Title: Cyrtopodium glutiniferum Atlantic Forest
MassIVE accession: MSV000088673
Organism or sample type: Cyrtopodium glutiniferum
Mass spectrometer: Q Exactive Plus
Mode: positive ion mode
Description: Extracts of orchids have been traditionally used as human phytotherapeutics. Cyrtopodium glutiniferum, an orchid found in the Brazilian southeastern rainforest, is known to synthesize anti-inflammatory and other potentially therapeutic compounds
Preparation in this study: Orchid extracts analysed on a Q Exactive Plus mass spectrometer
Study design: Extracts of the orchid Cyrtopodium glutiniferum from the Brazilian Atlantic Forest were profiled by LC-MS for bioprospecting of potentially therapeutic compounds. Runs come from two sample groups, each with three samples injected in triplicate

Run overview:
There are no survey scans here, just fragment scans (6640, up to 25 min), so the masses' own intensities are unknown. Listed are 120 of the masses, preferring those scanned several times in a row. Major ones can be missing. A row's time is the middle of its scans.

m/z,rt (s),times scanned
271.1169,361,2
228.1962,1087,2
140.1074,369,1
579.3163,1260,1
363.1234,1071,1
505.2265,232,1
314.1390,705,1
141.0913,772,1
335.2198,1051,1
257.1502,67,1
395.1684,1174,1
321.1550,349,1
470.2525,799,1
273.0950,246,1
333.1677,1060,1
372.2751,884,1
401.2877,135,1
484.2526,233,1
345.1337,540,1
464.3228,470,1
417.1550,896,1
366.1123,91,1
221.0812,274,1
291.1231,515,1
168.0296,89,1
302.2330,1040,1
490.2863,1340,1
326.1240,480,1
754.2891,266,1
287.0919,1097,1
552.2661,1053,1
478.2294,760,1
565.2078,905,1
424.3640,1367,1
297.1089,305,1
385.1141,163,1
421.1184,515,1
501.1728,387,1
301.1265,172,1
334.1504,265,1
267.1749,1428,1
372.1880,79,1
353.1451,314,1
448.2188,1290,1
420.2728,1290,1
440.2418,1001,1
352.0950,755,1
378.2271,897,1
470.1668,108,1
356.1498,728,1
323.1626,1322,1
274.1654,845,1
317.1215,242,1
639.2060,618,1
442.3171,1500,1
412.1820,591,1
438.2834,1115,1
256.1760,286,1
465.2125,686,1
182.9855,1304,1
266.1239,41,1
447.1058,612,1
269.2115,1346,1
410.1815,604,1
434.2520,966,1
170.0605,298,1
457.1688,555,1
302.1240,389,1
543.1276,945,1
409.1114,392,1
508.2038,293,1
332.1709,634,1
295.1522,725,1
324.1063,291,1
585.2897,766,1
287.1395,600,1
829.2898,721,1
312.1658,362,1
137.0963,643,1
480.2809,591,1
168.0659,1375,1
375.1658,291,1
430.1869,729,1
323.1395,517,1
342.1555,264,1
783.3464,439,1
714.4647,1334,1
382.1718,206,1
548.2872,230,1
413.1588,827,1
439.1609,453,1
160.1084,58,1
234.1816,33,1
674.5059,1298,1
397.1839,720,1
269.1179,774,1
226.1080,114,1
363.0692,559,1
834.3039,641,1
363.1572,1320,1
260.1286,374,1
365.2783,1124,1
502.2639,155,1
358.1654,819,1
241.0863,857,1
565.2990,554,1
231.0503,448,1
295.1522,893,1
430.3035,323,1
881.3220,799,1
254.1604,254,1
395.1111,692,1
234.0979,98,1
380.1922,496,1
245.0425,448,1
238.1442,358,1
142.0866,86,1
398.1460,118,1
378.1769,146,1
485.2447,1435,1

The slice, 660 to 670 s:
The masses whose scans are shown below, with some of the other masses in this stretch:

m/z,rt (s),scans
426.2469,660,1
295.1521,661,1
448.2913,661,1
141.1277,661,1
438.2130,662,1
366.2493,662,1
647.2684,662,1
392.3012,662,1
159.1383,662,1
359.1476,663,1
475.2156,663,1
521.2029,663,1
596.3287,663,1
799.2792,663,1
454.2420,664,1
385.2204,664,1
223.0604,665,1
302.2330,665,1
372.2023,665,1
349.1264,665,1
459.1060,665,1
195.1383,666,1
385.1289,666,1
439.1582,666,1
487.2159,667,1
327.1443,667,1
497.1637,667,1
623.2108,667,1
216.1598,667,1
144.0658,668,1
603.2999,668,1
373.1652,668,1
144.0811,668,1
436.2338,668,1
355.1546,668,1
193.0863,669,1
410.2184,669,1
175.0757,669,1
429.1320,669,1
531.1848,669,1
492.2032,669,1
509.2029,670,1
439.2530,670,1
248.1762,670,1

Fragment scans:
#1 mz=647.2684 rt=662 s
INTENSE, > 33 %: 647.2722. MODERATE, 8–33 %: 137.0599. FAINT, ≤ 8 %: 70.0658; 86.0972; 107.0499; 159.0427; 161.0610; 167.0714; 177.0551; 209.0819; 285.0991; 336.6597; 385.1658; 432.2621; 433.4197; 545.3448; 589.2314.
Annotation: Small ions: 167.0714 C9H11O3+, 107.0499 C7H7O+, 86.0972 C5H12N+, 70.0658 C4H8N+.

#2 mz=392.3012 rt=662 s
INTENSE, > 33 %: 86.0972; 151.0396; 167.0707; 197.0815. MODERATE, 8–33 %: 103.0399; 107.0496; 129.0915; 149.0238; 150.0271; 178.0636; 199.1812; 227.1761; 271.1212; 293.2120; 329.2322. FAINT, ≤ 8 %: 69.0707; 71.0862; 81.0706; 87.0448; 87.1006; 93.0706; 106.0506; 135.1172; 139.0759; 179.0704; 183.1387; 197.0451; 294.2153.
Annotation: Tentative formulas, best first: C20H42NO6+, score 0.68. Under C20H42NO6+: fragments: 293.2120 C18H29O3+, 197.0815 C10H13O4+, 183.1387 C11H19O2+, 179.0704 C10H11O3+, 167.0707 C9H11O3+, 151.0396 C8H7O3+, 139.0759 C8H11O2+, 135.1172 C10H15+, 129.0915 C7H13O2+, 107.0496 C7H7O+, 103.0399 C4H7O3+, 93.0706 C7H9+, 87.0448 C4H7O2+, 81.0706 C6H9+, 71.0862 C5H11+, 69.0707 C5H9+.

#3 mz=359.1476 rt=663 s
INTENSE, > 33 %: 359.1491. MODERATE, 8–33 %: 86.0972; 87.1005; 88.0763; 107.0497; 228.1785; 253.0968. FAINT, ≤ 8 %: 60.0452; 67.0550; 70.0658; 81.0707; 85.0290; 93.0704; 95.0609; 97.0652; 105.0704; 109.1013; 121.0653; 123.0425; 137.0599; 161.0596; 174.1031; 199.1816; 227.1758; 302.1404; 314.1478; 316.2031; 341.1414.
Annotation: Small ions: 174.1031 C10H12N3+, 121.0653 C8H9O+, 109.1013 C8H13+, 107.0497 C7H7O+, 105.0704 C8H9+, 97.0652 C6H9O+, 95.0609 C5H7N2+, 93.0704 C7H9+, 88.0763 C4H10NO+, 86.0972 C5H12N+, 85.0290 C4H5O2+, 81.0707 C6H9+, 70.0658 C4H8N+, 67.0550 C5H7+, 60.0452 C2H6NO+.

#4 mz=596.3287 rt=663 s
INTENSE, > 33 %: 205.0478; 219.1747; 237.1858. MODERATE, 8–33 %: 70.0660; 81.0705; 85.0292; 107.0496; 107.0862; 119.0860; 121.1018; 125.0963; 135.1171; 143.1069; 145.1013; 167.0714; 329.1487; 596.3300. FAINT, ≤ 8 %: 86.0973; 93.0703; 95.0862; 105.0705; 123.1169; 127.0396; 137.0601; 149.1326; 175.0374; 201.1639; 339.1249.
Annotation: C27H50NO13+; most likely C27H46O13 as [M+NH4]+. No structure assigned.
Peaks:
596.3300 precursor
329.1487 C15H23NO7+•
237.1858 C15H25O2+
219.1747 C15H23O+
201.1639 C15H21+
167.0714 C9H11O3+
149.1326 C11H17+
145.1013 C11H13+
143.1069 C8H15O2+
137.0601 C8H9O2+
135.1171 C10H15+
127.0396 C6H7O3+
125.0963 C8H13O+
123.1169 C9H15+
121.1018 C9H13+
119.0860 C9H11+
107.0862 C8H11+
107.0496 C7H7O+
105.0705 C8H9+
95.0862 C7H11+
93.0703 C7H9+
85.0292 C4H5O2+
81.0705 C6H9+

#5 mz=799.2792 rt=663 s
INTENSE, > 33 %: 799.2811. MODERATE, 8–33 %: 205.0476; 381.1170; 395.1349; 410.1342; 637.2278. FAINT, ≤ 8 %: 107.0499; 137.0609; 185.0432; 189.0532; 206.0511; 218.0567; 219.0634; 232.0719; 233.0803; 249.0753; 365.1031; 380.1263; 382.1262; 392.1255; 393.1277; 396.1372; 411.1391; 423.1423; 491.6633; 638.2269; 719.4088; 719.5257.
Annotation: Mass differences fit C6H10O5 to 637.2278. Small ions: 107.0499 C7H7O+.

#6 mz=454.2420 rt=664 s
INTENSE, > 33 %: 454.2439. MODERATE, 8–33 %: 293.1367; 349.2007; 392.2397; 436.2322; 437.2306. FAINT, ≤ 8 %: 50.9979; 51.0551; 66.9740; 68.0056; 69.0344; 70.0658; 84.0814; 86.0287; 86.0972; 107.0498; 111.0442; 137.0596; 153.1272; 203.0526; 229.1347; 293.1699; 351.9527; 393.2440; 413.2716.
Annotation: Ion formula probably C21H37NNaO8+.
Peaks:
454.2439 precursor
436.2322 C21H35NNaO7+
349.2007 C18H30NaO5+
293.1367 C14H22NaO5+
153.1272 C10H17O+
137.0596 C8H9O2+
111.0442 C6H7O2+
107.0498 C7H7O+
86.0972 C5H12N+
84.0814 C5H10N+
70.0658 C4H8N+
69.0344 C4H5O+

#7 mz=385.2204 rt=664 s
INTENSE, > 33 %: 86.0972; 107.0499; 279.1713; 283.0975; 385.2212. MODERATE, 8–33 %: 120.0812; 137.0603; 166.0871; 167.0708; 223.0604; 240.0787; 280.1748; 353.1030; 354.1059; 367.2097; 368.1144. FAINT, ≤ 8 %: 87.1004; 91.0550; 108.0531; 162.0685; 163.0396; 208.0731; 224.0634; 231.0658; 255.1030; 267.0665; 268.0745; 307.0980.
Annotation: Small ions: 166.0871 C9H12NO2+, 120.0812 C8H10N+, 107.0499 C7H7O+, 86.0972 C5H12N+.

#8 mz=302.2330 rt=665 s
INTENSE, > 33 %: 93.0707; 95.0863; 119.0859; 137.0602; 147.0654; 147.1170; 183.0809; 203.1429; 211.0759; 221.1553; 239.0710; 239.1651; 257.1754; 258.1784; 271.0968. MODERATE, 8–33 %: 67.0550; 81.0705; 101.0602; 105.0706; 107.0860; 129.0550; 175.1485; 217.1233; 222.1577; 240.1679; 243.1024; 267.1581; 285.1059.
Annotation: C16H32NO4+; most likely C16H28O4 as [M+NH4]+. No structure assigned.
Peaks:
257.1754 C14H25O4+
239.1651 C14H23O3+
221.1553 C14H21O2+
175.1485 C13H19+
147.1170 C11H15+
147.0654 C6H11O4+
137.0602 C8H9O2+
129.0550 C6H9O3+
119.0859 C9H11+
107.0860 C8H11+
105.0706 C8H9+
101.0602 C5H9O2+
95.0863 C7H11+
93.0707 C7H9+
81.0705 C6H9+
67.0550 C5H7+

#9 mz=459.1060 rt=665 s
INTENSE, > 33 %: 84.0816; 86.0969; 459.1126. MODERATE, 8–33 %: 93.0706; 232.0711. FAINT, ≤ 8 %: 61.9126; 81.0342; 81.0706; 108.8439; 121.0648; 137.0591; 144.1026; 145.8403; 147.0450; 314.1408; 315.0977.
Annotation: Small ions: 144.1026 C7H14NO2+, 93.0706 C7H9+, 86.0969 C5H12N+, 84.0816 C5H10N+, 81.0706 C6H9+, 81.0342 C5H5O+.

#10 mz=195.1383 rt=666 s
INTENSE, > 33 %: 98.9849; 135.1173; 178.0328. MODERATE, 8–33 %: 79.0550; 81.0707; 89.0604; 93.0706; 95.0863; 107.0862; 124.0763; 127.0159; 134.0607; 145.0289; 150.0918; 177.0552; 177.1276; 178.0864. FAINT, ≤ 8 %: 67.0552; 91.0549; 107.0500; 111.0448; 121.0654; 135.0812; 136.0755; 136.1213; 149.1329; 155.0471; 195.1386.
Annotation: Composition C12H19O2+; not identified further. Some main peaks are unassigned, so the spectrum may be mixed.

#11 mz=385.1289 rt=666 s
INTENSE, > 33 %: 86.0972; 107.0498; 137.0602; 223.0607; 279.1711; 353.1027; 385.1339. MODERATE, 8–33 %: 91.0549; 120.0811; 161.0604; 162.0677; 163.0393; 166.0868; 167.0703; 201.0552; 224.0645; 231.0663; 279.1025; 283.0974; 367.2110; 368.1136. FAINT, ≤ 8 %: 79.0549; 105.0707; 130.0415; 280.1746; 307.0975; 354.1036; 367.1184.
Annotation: Mass differences fit CH4O to 353.1027. Small ions: 120.0811 C8H10N+, 107.0498 C7H7O+, 91.0549 C7H7+, 86.0972 C5H12N+.

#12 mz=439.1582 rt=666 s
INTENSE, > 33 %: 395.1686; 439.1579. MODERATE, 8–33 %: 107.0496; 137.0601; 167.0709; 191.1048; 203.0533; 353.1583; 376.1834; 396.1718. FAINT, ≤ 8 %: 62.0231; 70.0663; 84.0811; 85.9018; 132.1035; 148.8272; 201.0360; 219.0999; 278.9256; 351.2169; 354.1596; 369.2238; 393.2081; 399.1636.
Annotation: Mass differences fit CO2 to 395.1686, C3H2O3 to 353.1583. Small ions: 107.0496 C7H7O+, 84.0811 C5H10N+.

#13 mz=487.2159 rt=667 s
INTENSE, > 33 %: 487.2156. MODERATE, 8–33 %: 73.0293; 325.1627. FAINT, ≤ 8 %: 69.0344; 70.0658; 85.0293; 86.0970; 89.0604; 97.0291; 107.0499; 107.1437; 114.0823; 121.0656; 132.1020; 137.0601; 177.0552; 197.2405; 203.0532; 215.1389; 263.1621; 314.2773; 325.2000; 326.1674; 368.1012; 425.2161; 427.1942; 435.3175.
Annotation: Mass differences fit C6H10O5 to 325.1627. Small ions: 121.0656 C8H9O+, 107.0499 C7H7O+, 97.0291 C5H5O2+, 86.0970 C5H12N+, 85.0293 C4H5O2+, 70.0658 C4H8N+.

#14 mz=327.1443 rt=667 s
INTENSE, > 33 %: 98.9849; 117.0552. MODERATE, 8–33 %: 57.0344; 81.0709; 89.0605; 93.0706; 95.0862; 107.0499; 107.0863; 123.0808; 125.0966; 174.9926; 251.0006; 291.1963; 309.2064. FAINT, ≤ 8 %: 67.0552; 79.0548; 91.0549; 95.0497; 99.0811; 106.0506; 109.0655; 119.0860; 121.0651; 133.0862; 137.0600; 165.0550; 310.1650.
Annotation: Composition C16H23O7+; not identified further. This ion alone may not settle the call. Some main peaks are unassigned, so the spectrum may be mixed.

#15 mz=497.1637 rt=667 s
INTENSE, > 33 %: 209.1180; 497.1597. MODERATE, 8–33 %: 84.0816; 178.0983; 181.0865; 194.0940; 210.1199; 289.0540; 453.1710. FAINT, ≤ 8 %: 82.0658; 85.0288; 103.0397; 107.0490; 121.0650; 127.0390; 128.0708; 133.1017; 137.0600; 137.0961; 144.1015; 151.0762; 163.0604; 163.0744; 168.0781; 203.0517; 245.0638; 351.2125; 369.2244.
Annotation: Small ions: 168.0781 C7H10N3O2+, 133.1017 C10H13+, 128.0708 C6H10NO2+, 84.0816 C5H10N+.

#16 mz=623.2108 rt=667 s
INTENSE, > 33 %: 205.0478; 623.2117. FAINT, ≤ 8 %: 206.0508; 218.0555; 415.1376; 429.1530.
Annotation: C31H36NaO12+; most likely C31H36O12 as [M+Na]+. No structure assigned.
Peaks:
623.2117 precursor
429.1530 C21H26NaO8+
205.0478 C9H10NaO4+

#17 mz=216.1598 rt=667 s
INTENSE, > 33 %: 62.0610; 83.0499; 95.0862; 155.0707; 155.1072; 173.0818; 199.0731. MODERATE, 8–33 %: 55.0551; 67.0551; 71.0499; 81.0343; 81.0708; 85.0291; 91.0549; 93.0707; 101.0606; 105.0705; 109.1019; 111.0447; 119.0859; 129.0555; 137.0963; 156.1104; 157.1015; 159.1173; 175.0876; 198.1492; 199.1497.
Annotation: C11H22NO3+; most likely C11H21NO3 as [M+H]+. No structure assigned.
Peaks:
198.1492 C11H20NO2+
155.1072 C9H15O2+
137.0963 C9H13O+
129.0555 C6H9O3+
119.0859 C9H11+
111.0447 C6H7O2+
109.1019 C8H13+
105.0705 C8H9+
101.0606 C5H9O2+
95.0862 C7H11+
93.0707 C7H9+
91.0549 C7H7+
85.0291 C4H5O2+
83.0499 C5H7O+
81.0708 C6H9+
81.0343 C5H5O+
71.0499 C4H7O+
67.0551 C5H7+
62.0610 C2H8NO+
55.0551 C4H7+

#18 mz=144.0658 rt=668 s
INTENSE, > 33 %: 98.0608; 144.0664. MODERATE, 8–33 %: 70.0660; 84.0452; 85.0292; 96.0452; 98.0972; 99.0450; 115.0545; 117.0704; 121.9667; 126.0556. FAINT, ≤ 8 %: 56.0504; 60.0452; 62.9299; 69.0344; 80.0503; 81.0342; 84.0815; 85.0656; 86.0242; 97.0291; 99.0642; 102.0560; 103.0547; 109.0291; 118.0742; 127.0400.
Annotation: C6H10NO3+; most likely C6H9NO3 as [M+H]+. No structure assigned.
Peaks:
144.0664 precursor
127.0400 C6H7O3+
126.0556 C6H8NO2+
109.0291 C6H5O2+
102.0560 C4H8NO2+
99.0450 C5H7O2+
98.0608 C5H8NO+
97.0291 C5H5O2+
96.0452 C5H6NO+
86.0242 C3H4NO2+
85.0656 C5H9O+
85.0292 C4H5O2+
84.0452 C4H6NO+
81.0342 C5H5O+
80.0503 C5H6N+
70.0660 C4H8N+
69.0344 C4H5O+
60.0452 C2H6NO+
56.0504 C3H6N+

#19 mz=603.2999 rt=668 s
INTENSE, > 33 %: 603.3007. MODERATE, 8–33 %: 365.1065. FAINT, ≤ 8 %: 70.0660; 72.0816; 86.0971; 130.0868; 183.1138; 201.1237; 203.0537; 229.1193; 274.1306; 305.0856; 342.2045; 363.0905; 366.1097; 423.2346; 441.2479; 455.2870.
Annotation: Small ions: 86.0971 C5H12N+, 70.0660 C4H8N+.

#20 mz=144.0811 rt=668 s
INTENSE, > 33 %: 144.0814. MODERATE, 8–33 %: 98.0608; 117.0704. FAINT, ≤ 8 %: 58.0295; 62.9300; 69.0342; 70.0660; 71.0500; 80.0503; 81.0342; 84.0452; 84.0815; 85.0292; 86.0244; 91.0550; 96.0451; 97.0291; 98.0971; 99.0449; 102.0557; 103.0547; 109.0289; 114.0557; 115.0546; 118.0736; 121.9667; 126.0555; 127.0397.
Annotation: Ion formula probably C10H10N+.

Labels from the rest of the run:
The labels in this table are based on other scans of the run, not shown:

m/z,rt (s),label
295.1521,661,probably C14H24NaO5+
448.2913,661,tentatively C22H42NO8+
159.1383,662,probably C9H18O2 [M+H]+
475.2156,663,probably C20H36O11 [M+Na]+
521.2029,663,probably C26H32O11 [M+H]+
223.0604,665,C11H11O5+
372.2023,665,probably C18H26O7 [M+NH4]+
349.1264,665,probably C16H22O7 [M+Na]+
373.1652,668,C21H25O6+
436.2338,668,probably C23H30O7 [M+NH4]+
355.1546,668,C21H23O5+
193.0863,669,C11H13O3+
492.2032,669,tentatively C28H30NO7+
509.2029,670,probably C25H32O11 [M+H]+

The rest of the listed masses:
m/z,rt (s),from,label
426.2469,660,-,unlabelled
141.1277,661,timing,probably [M+H-H2O]+ of the molecule that gives 159.1383 (C9H18O2)
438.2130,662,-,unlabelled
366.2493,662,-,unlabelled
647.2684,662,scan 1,unlabelled
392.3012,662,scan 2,unlabelled
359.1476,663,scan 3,unlabelled
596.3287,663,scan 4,probably C27H46O13 [M+NH4]+
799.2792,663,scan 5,unlabelled
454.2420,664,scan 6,tentatively C21H37NNaO8+
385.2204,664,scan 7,unlabelled
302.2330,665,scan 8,probably C16H28O4 [M+NH4]+
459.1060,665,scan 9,unlabelled
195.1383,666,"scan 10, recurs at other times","probably C12H19O2+ (the spectrum may be mixed) (perhaps background, or a peak's tail)"
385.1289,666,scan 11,unlabelled
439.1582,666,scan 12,unlabelled
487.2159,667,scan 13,unlabelled
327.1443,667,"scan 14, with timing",probably [M+H]+ of the molecule that gives 349.1264 (C16H22O7)
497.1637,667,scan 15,unlabelled
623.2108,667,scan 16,probably C31H36O12 [M+Na]+
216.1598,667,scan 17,probably C11H21NO3 [M+H]+
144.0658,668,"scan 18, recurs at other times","probably C6H9NO3 [M+H]+ (perhaps background, or a peak's tail)"
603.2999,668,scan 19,unlabelled
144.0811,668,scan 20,tentatively C10H10N+
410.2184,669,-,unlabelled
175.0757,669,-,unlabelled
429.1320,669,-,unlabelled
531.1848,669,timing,probably [M+Na]+ of the molecule that gives 509.2029 (C25H32O11)
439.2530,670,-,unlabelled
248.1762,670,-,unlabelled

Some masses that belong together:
- At 662 s, 2 masses probably come from one molecule, C9H18O2: 159.1383 [M+H]+ and 141.1277 [M+H-H2O]+.
- At 665 s, 2 masses probably come from one molecule, C16H22O7: 349.1264 [M+Na]+ and 327.1443 [M+H]+.
- At 670 s, 2 masses probably come from one molecule, C25H32O11: 509.2029 [M+H]+ and 531.1848 [M+Na]+.